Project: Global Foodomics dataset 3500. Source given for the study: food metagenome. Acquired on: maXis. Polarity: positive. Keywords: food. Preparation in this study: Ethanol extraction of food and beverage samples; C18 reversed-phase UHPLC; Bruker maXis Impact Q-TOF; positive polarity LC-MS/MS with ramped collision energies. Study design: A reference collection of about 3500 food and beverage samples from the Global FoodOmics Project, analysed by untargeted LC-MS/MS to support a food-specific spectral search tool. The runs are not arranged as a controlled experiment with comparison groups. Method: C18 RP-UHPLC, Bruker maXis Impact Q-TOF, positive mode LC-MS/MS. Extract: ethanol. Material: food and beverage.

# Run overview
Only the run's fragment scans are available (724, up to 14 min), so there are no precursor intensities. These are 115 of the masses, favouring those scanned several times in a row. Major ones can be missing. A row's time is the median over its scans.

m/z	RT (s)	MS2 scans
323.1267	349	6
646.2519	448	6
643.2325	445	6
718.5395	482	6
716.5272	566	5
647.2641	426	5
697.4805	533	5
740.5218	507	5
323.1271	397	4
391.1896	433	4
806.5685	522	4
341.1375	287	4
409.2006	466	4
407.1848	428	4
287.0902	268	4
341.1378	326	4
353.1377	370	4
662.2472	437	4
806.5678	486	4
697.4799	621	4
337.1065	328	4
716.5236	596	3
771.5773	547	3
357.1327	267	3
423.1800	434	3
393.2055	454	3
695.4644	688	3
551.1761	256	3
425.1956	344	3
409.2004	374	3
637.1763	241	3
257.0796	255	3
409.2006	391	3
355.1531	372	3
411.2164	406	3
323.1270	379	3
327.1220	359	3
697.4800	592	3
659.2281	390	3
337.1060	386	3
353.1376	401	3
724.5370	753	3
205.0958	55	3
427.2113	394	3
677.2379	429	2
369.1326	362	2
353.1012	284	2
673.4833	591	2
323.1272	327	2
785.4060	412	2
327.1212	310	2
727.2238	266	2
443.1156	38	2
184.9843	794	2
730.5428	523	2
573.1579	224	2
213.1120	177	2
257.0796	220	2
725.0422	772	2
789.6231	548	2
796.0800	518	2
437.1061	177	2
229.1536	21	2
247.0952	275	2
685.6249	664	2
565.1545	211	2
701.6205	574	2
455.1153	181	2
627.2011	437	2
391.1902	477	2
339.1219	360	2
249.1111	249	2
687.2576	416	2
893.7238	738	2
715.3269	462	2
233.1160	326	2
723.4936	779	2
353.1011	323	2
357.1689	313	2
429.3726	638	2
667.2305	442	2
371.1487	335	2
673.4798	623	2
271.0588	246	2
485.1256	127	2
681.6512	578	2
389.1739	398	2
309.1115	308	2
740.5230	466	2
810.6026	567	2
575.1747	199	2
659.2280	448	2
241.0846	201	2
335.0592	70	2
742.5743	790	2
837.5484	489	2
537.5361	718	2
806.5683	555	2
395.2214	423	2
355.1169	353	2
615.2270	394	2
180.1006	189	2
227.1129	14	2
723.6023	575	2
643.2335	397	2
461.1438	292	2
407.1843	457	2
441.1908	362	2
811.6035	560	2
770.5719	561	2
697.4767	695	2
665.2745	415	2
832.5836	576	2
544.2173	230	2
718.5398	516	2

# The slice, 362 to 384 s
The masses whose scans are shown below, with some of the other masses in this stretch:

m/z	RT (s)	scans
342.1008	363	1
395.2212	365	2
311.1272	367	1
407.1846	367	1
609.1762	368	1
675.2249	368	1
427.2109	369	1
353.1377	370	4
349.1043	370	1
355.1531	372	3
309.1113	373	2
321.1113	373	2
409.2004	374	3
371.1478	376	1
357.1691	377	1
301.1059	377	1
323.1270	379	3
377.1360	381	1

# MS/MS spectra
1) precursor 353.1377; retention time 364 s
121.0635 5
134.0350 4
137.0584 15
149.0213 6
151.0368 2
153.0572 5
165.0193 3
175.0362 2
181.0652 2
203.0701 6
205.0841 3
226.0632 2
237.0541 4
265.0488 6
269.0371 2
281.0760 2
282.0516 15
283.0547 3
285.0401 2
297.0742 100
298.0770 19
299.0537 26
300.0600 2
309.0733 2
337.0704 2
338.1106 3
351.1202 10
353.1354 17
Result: Likely formula C21H20O5 ([M+H]+, ion C21H21O5+).
Structure candidates for C21H20O5 [M+H]+, most likely first: CC(C)=CCc1c(O)cc2oc(-c3ccc(C)cc3)c(O)c(=O)c2c1O: 5%; Gancaonin G, COc1cc2occ(-c3ccc(O)cc3)c(=O)c2c(O)c1CC=C(C)C: 4%; Gancaonin A, COc1ccc(-c2coc3cc(O)c(CC=C(C)C)c(O)c3c2=O)cc1: 3%; not listed: 88%
Peaks: 121.0635 C8H9O+; 137.0584 C8H9O2+; 149.0213 C8H5O3+; 203.0701 C12H11O3+; 265.0488 C16H9O4+ (loss of C5H12O); 297.0742 C17H13O5+ (loss of C4H8); 353.1354 C21H21O5+ precursor

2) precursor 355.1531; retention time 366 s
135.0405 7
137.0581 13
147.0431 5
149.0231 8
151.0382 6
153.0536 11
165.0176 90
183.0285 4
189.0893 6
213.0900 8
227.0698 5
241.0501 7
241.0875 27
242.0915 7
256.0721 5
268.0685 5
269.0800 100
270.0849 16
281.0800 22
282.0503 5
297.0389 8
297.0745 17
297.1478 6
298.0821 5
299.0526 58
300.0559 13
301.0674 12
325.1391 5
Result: Best ion formula, uncertain: C21H23O5+.
Peaks: 137.0581 C8H9O2+; 147.0431 C9H7O2+; 149.0231 C8H5O3+; 151.0382 C8H7O3+; 153.0536 C8H9O3+; 165.0176 C8H5O4+; 183.0285 C8H7O5+; 189.0893 C12H13O2+; 213.0900 C14H13O2+; 227.0698 C14H11O3+; 269.0800 C16H13O4+ (loss of C5H10O); 281.0800 C17H13O4+ (loss of C4H10O); 297.0745 C17H13O5+ (loss of C4H10); 297.1478 C19H21O3+ (loss of C2H2O2); 325.1391 C20H21O4+ (loss of CH2O)

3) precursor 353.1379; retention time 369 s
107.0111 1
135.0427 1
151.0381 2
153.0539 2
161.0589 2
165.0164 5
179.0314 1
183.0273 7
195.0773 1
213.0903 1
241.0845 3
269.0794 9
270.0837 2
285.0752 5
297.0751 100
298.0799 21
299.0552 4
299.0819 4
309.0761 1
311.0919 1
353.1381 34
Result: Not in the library, but it fragments like Dihydroalpinumisoflavone (CC1(C)CCc2c(cc3occ(-c4ccc(O)cc4)c(=O)c3c2O)O1) offset by +14.0157 = +CH2. (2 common, 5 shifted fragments) Ion C21H21O5+, neutral C21H20O5. Suggests one more CH2 (methylated form or homolog). Treat the relationship as a lead only.
Peaks: 135.0427 C8H7O2+; 151.0381 C8H7O3+; 165.0164 C8H5O4+; 179.0314 C9H7O4+; 183.0273 C8H7O5+; 195.0773 C14H11O+; 213.0903 C14H13O2+; 241.0845 C15H13O3+; 269.0794 C16H13O4+ (loss of C5H8O); 297.0751 C17H13O5+ (loss of C4H8); 353.1381 C21H21O5+ precursor

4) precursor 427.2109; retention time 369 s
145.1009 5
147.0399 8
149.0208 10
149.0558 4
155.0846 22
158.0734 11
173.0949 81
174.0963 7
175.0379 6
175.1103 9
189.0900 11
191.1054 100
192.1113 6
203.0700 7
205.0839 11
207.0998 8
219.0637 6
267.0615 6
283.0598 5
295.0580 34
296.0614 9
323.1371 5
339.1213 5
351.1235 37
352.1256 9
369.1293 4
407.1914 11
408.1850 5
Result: Best ion formula, uncertain: C25H31O6+.
Peaks: 145.1009 C11H13+; 149.0208 C8H5O3+; 155.0846 C12H11+; 173.0949 C12H13O+; 175.0379 C10H7O3+; 175.1103 C12H15O+; 189.0900 C12H13O2+; 191.1054 C12H15O2+; 203.0700 C12H11O3+; 205.0839 C12H13O3+; 207.0998 C12H15O3+; 219.0637 C12H11O4+; 267.0615 C16H11O4+; 283.0598 C16H11O5+; 339.1213 C20H19O5+ (loss of C5H12O)

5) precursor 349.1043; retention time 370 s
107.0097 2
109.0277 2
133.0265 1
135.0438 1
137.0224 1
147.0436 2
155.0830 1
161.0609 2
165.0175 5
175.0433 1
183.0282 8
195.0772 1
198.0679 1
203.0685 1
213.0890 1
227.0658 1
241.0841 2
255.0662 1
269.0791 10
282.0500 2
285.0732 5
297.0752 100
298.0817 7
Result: Likely formula C19H18O5 ([M+Na]+, ion C19H18NaO5+). This ion alone may not settle the call.
Peaks: 165.0175 C8H5O4+; 183.0282 C8H7O5+; 269.0791 C16H13O4+ (loss of C3H5NaO); 297.0752 C17H13O5+ (loss of C2H5Na)

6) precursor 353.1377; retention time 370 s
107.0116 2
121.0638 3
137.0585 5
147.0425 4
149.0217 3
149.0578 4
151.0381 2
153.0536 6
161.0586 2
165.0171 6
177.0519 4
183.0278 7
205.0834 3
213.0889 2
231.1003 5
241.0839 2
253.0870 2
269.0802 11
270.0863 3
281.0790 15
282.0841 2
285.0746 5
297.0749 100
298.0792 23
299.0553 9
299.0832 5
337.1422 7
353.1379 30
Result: Likely formula C21H20O5 ([M+H]+, ion C21H21O5+). This scan alone may not settle the call.
Peaks: 137.0585 C8H9O2+; 147.0425 C9H7O2+; 153.0536 C8H9O3+; 165.0171 C8H5O4+; 183.0278 C8H7O5+; 231.1003 C14H15O3+; 269.0802 C16H13O4+ (loss of C5H8O); 281.0790 C17H13O4+ (loss of C4H8O); 285.0746 C16H13O5+ (loss of C5H8); 297.0749 C17H13O5+ (loss of C4H8); 353.1379 C21H21O5+ precursor

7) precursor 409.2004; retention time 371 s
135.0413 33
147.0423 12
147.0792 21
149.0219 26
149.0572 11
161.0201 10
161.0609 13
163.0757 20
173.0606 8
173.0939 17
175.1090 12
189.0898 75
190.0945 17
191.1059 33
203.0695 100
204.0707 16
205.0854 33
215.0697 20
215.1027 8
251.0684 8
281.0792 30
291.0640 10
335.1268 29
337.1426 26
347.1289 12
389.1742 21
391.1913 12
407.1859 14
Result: Best ion formula, uncertain: C25H29O5+.
Structure candidates for C25H28O5 [M+H]+, most likely first: C=C(C)C(O)Cc1cc(C(=O)C=Cc2ccc(O)c(CC=C(C)C)c2)c(O)cc1O: 9%; CC(C)=CCc1c(O)ccc2c1OC1c3cc4c(cc3OCC21)OC(C)(C)C(O)C4: 7%; not listed: 84%
Peaks: 147.0423 C9H7O2+; 147.0792 C10H11O+; 149.0219 C8H5O3+; 149.0572 C9H9O2+; 173.0939 C12H13O+; 175.1090 C12H15O+; 189.0898 C12H13O2+; 191.1059 C12H15O2+; 203.0695 C12H11O3+; 205.0854 C12H13O3+; 215.0697 C13H11O3+; 251.0684 C16H11O3+; 281.0792 C17H13O4+; 335.1268 C21H19O4+ (loss of C4H10O); 337.1426 C21H21O4+ (loss of C4H8O)

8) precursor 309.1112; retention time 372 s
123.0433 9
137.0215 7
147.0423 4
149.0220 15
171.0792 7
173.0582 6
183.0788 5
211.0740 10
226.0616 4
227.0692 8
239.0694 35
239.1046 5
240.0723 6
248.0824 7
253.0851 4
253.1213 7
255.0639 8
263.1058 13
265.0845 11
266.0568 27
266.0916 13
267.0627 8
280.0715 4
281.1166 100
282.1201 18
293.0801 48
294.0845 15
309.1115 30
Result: Likely formula C19H16O4 ([M+H]+, ion C19H17O4+).
Structure candidates for C19H16O4 [M+H]+, most likely first: 4-(7,7-dimethylfuro[2,3-f]chromen-2-yl)benzene-1,3-diol, CC1(C)C=Cc2c(ccc3cc(-c4ccc(O)cc4O)oc23)O1: 8%; 5-(7,7-dimethylfuro[2,3-f]chromen-2-yl)benzene-1,3-diol, CC1(C)C=Cc2c(ccc3cc(-c4cc(O)cc(O)c4)oc23)O1: 6%; not listed: 86%
Peaks: 123.0433 C7H7O2+; 137.0215 C7H5O3+; 147.0423 C9H7O2+; 149.0220 C8H5O3+; 171.0792 C12H11O+; 173.0582 C11H9O2+; 183.0788 C13H11O+; 211.0740 C14H11O2+ (loss of C5H6O2); 227.0692 C14H11O3+ (loss of C5H6O); 239.0694 C15H11O3+ (loss of C4H6O); 239.1046 C16H15O2+ (loss of C3H2O2); 253.0851 C16H13O3+ (loss of C3H4O); 253.1213 C17H17O2+ (loss of C2O2); 255.0639 C15H11O4+ (loss of C4H6); 263.1058 C18H15O2+ (loss of CH2O2); 265.0845 C17H13O3+ (loss of C2H4O); 281.1166 C18H17O3+ (loss of CO); 293.0801 C18H13O4+ (loss of CH4); 309.1115 C19H17O4+ precursor

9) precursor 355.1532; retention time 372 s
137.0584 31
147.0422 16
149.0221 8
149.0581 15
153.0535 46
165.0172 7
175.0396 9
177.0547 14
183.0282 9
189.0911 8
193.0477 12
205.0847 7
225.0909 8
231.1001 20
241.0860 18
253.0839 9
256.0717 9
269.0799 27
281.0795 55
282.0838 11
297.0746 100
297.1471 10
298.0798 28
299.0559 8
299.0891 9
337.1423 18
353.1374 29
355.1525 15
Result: Composition C21H23O5+; not identified further.
Peaks: 137.0584 C8H9O2+; 147.0422 C9H7O2+; 149.0221 C8H5O3+; 149.0581 C9H9O2+; 153.0535 C8H9O3+; 165.0172 C8H5O4+; 177.0547 C10H9O3+; 183.0282 C8H7O5+; 189.0911 C12H13O2+; 193.0477 C10H9O4+; 205.0847 C12H13O3+; 225.0909 C15H13O2+; 231.1001 C14H15O3+; 241.0860 C15H13O3+; 253.0839 C16H13O3+; 269.0799 C16H13O4+ (loss of C5H10O); 281.0795 C17H13O4+ (loss of C4H10O); 297.0746 C17H13O5+ (loss of C4H10); 297.1471 C19H21O3+ (loss of C2H2O2); 299.0891 C17H15O5+ (loss of C4H8); 337.1423 C21H21O4+ (loss of H2O); 355.1525 C21H23O5+ precursor

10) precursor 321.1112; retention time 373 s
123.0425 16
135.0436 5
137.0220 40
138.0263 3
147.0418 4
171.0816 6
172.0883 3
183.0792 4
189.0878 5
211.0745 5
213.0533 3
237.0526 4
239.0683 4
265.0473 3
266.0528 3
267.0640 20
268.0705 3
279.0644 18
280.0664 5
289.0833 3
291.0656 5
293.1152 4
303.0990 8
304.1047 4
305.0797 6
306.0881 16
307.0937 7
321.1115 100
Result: Likely formula C20H16O4 ([M+H]+, ion C20H17O4+). Likely class: Isoflavonoids.
Structure candidates for C20H16O4 [M+H]+, most likely first: Corylin, CC1(C)C=Cc2cc(-c3coc4cc(O)ccc4c3=O)ccc2O1: 11%; not listed: 89%
Peaks: 123.0425 C7H7O2+; 135.0436 C8H7O2+; 137.0220 C7H5O3+; 147.0418 C9H7O2+; 183.0792 C13H11O+; 189.0878 C12H13O2+; 211.0745 C14H11O2+; 213.0533 C13H9O3+; 237.0526 C15H9O3+ (loss of C5H8O); 239.0683 C15H11O3+ (loss of C5H6O); 265.0473 C16H9O4+ (loss of C4H8); 267.0640 C16H11O4+ (loss of C4H6); 279.0644 C17H11O4+ (loss of C3H6); 289.0833 C19H13O3+ (loss of CH4O); 293.1152 C19H17O3+ (loss of CO); 303.0990 C20H15O3+ (loss of H2O); 305.0797 C19H13O4+ (loss of CH4); 321.1115 C20H17O4+ precursor

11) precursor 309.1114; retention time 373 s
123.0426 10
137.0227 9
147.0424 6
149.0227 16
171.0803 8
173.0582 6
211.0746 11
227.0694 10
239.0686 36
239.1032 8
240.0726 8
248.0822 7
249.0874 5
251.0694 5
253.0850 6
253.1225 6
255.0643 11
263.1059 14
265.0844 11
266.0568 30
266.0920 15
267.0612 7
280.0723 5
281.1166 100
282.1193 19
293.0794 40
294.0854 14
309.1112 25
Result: Likely formula C19H16O4 ([M+H]+, ion C19H17O4+).
Structure candidates for C19H16O4 [M+H]+, most likely first: 4-(7,7-dimethylfuro[2,3-f]chromen-2-yl)benzene-1,3-diol, CC1(C)C=Cc2c(ccc3cc(-c4ccc(O)cc4O)oc23)O1: 8%; 5-(7,7-dimethylfuro[2,3-f]chromen-2-yl)benzene-1,3-diol, CC1(C)C=Cc2c(ccc3cc(-c4cc(O)cc(O)c4)oc23)O1: 6%; not listed: 86%
Peaks: 123.0426 C7H7O2+; 137.0227 C7H5O3+; 147.0424 C9H7O2+; 149.0227 C8H5O3+; 171.0803 C12H11O+; 173.0582 C11H9O2+; 211.0746 C14H11O2+ (loss of C5H6O2); 227.0694 C14H11O3+ (loss of C5H6O); 239.0686 C15H11O3+ (loss of C4H6O); 239.1032 C16H15O2+ (loss of C3H2O2); 249.0874 C17H13O2+ (loss of C2H4O2); 251.0694 C16H11O3+ (loss of C3H6O); 253.0850 C16H13O3+ (loss of C3H4O); 253.1225 C17H17O2+ (loss of C2O2); 255.0643 C15H11O4+ (loss of C4H6); 263.1059 C18H15O2+ (loss of CH2O2); 265.0844 C17H13O3+ (loss of C2H4O); 281.1166 C18H17O3+ (loss of CO); 293.0794 C18H13O4+ (loss of CH4); 309.1112 C19H17O4+ precursor

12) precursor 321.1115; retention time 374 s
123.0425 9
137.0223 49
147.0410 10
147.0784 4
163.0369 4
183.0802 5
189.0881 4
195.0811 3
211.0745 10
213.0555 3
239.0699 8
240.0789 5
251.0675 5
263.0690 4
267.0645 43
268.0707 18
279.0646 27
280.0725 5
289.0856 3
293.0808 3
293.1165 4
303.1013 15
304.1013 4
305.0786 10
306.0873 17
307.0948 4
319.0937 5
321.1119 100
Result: Composition C20H17O4+; not identified further. Likely class: Isoflavonoids.
Peaks: 123.0425 C7H7O2+; 137.0223 C7H5O3+; 147.0784 C10H11O+; 163.0369 C9H7O3+; 183.0802 C13H11O+; 189.0881 C12H13O2+; 211.0745 C14H11O2+; 239.0699 C15H11O3+ (loss of C5H6O); 251.0675 C16H11O3+ (loss of C4H6O); 263.0690 C17H11O3+ (loss of C3H6O); 267.0645 C16H11O4+ (loss of C4H6); 279.0646 C17H11O4+ (loss of C3H6); 289.0856 C19H13O3+ (loss of CH4O); 293.0808 C18H13O4+ (loss of C2H4); 293.1165 C19H17O3+ (loss of CO); 303.1013 C20H15O3+ (loss of H2O); 305.0786 C19H13O4+ (loss of CH4); 307.0948 C19H15O4+ (loss of CH2); 321.1119 C20H17O4+ precursor

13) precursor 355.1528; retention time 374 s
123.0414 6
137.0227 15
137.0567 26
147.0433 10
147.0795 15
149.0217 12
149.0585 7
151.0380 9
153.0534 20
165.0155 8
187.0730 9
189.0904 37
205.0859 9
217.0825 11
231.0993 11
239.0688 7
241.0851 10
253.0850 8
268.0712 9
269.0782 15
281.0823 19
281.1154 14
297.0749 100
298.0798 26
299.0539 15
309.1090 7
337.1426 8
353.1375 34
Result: Composition C21H23O5+; not identified further.
Peaks: 137.0227 C7H5O3+; 147.0433 C9H7O2+; 147.0795 C10H11O+; 149.0217 C8H5O3+; 149.0585 C9H9O2+; 151.0380 C8H7O3+; 153.0534 C8H9O3+; 165.0155 C8H5O4+; 187.0730 C12H11O2+; 189.0904 C12H13O2+; 205.0859 C12H13O3+; 217.0825 C13H13O3+; 231.0993 C14H15O3+; 239.0688 C15H11O3+; 241.0851 C15H13O3+; 253.0850 C16H13O3+; 269.0782 C16H13O4+ (loss of C5H10O); 281.1154 C18H17O3+ (loss of C3H6O2); 297.0749 C17H13O5+ (loss of C4H10); 309.1090 C19H17O4+ (loss of C2H6O); 337.1426 C21H21O4+ (loss of H2O)

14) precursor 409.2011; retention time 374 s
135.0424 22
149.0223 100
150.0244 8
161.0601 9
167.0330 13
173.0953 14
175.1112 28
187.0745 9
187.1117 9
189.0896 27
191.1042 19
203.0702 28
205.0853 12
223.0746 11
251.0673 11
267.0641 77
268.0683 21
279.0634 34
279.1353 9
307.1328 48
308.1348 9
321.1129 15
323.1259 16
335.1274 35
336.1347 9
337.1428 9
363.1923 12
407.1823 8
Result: Likely formula C25H28O5 ([M+H]+, ion C25H29O5+).
Peaks: 135.0424 C8H7O2+; 149.0223 C8H5O3+; 167.0330 C8H7O4+; 173.0953 C12H13O+; 175.1112 C12H15O+; 187.0745 C12H11O2+; 187.1117 C13H15O+; 189.0896 C12H13O2+; 191.1042 C12H15O2+; 203.0702 C12H11O3+; 205.0853 C12H13O3+; 223.0746 C15H11O2+; 251.0673 C16H11O3+; 267.0641 C16H11O4+; 279.0634 C17H11O4+; 279.1353 C19H19O2+; 307.1328 C20H19O3+; 323.1259 C20H19O4+ (loss of C5H10O); 335.1274 C21H19O4+ (loss of C4H10O); 337.1428 C21H21O4+ (loss of C4H8O); 363.1923 C24H27O3+ (loss of CH2O2)

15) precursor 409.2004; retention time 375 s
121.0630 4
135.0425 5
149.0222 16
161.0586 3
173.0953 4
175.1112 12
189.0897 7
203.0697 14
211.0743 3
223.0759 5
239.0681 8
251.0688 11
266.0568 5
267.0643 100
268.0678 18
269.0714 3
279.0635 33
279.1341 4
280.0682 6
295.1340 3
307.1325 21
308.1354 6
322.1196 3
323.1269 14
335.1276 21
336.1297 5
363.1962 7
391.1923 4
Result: Composition C25H29O5+; not identified further.
Peaks: 135.0425 C8H7O2+; 149.0222 C8H5O3+; 175.1112 C12H15O+; 189.0897 C12H13O2+; 203.0697 C12H11O3+; 239.0681 C15H11O3+; 251.0688 C16H11O3+; 267.0643 C16H11O4+; 279.0635 C17H11O4+; 307.1325 C20H19O3+; 323.1269 C20H19O4+ (loss of C5H10O); 335.1276 C21H19O4+ (loss of C4H10O)

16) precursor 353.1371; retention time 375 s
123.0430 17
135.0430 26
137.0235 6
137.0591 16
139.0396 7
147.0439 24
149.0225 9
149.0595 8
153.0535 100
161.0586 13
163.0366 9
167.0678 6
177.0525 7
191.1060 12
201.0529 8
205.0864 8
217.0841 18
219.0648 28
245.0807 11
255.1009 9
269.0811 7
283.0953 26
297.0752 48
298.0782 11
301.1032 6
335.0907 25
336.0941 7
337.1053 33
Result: Likely formula C21H20O5 ([M+H]+, ion C21H21O5+). This scan alone may not settle the call.
Peaks: 123.0430 C7H7O2+; 135.0430 C8H7O2+; 137.0235 C7H5O3+; 137.0591 C8H9O2+; 147.0439 C9H7O2+; 149.0225 C8H5O3+; 149.0595 C9H9O2+; 153.0535 C8H9O3+; 161.0586 C10H9O2+; 163.0366 C9H7O3+; 167.0678 C9H11O3+; 177.0525 C10H9O3+; 191.1060 C12H15O2+; 201.0529 C12H9O3+; 217.0841 C13H13O3+; 219.0648 C12H11O4+; 245.0807 C14H13O4+; 255.1009 C16H15O3+ (loss of C5H6O2); 269.0811 C16H13O4+ (loss of C5H8O); 283.0953 C17H15O4+ (loss of C4H6O); 297.0752 C17H13O5+ (loss of C4H8); 301.1032 C17H17O5+ (loss of C4H4); 337.1053 C20H17O5+ (loss of CH4)

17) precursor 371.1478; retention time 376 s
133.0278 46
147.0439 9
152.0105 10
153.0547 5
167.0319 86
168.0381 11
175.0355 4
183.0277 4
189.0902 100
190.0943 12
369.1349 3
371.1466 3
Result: Best ion formula, uncertain: C21H23O6+. This scan alone may not settle the call.
Peaks: 133.0278 C8H5O2+; 147.0439 C9H7O2+; 153.0547 C8H9O3+; 167.0319 C8H7O4+; 183.0277 C8H7O5+; 189.0902 C12H13O2+; 371.1466 C21H23O6+ precursor

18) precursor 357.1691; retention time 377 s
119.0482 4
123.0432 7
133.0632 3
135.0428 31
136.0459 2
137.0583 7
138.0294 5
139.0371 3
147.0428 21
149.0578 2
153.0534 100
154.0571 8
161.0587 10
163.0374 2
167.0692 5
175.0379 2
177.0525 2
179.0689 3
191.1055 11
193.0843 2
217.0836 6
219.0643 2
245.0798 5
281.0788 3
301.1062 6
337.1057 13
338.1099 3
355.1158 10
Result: Likely formula C21H24O5 ([M+H]+, ion C21H25O5+). Likely class: Isoflavonoids.
Peaks: 123.0432 C7H7O2+; 135.0428 C8H7O2+; 137.0583 C8H9O2+; 147.0428 C9H7O2+; 153.0534 C8H9O3+; 161.0587 C10H9O2+; 167.0692 C9H11O3+; 191.1055 C12H15O2+; 217.0836 C13H13O3+; 245.0798 C14H13O4+; 301.1062 C17H17O5+ (loss of C4H8)

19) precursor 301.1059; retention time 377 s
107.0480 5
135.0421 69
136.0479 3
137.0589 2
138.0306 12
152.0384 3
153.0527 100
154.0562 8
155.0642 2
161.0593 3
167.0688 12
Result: Best ion formula, uncertain: C17H17O5+.
Peaks: 107.0480 C7H7O+; 135.0421 C8H7O2+; 153.0527 C8H9O3+; 167.0688 C9H11O3+

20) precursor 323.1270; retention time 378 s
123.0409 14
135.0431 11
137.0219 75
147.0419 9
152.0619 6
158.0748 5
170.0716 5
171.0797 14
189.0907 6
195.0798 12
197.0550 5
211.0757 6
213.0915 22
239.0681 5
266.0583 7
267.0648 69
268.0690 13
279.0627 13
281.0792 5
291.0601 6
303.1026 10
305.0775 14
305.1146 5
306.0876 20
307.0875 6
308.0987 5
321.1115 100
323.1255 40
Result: Likely formula C20H18O4 ([M+H]+, ion C20H19O4+).
Peaks: 135.0431 C8H7O2+; 137.0219 C7H5O3+; 147.0419 C9H7O2+; 171.0797 C12H11O+; 189.0907 C12H13O2+; 195.0798 C14H11O+; 239.0681 C15H11O3+ (loss of C5H8O); 267.0648 C16H11O4+ (loss of C4H8); 279.0627 C17H11O4+ (loss of C3H8); 281.0792 C17H13O4+ (loss of C3H6); 305.1146 C20H17O3+ (loss of H2O); 323.1255 C20H19O4+ precursor

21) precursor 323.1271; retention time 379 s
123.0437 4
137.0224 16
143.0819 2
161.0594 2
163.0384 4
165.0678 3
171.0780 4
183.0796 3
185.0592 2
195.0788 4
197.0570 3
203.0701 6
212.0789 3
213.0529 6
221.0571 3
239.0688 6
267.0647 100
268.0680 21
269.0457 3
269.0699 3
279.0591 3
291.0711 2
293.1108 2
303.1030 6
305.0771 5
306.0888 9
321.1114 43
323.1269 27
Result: Likely formula C20H18O4 ([M+H]+, ion C20H19O4+).
Peaks: 137.0224 C7H5O3+; 171.0780 C12H11O+; 203.0701 C12H11O3+; 213.0529 C13H9O3+; 239.0688 C15H11O3+ (loss of C5H8O); 267.0647 C16H11O4+ (loss of C4H8); 323.1269 C20H19O4+ precursor

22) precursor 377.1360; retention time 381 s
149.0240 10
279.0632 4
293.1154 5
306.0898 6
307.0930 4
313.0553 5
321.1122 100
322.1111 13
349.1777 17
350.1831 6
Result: Likely formula C21H22O5 ([M+Na]+, ion C21H22NaO5+). This ion alone may not settle the call.
Peaks: 279.0632 C17H11O4+; 293.1154 C19H17O3+ (loss of C2H5NaO2); 321.1122 C20H17O4+

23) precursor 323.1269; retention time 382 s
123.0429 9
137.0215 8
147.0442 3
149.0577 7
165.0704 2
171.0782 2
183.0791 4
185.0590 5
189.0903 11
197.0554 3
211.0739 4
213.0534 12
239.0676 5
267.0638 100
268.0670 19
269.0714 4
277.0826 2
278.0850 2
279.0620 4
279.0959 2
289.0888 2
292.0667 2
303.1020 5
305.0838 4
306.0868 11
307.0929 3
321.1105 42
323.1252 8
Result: Likely formula C20H18O4 ([M+H]+, ion C20H19O4+).
Peaks: 123.0429 C7H7O2+; 137.0215 C7H5O3+; 149.0577 C9H9O2+; 185.0590 C12H9O2+; 189.0903 C12H13O2+; 211.0739 C14H11O2+; 213.0534 C13H9O3+; 239.0676 C15H11O3+ (loss of C5H8O); 267.0638 C16H11O4+ (loss of C4H8); 323.1252 C20H19O4+ precursor

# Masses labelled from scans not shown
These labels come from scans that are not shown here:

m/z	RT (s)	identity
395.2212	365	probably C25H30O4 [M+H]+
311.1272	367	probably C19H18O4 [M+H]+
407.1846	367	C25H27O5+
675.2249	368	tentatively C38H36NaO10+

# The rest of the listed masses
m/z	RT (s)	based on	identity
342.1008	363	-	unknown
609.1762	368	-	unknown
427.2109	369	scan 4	tentatively C25H31O6+
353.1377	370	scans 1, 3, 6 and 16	probably C21H20O5 [M+H]+
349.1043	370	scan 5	probably C19H18O5 [M+Na]+
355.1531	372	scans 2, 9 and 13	tentatively C21H23O5+
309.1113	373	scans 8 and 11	probably C19H16O4 [M+H]+
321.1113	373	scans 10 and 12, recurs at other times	probably C20H16O4 [M+H]+ (perhaps background, or a peak's tail)
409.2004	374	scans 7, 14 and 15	probably C25H28O5 [M+H]+
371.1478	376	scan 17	tentatively C21H23O6+
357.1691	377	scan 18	probably C21H24O5 [M+H]+
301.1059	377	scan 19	tentatively C17H17O5+
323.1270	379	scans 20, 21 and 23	probably C20H18O4 [M+H]+
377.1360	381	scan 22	probably C21H22O5 [M+Na]+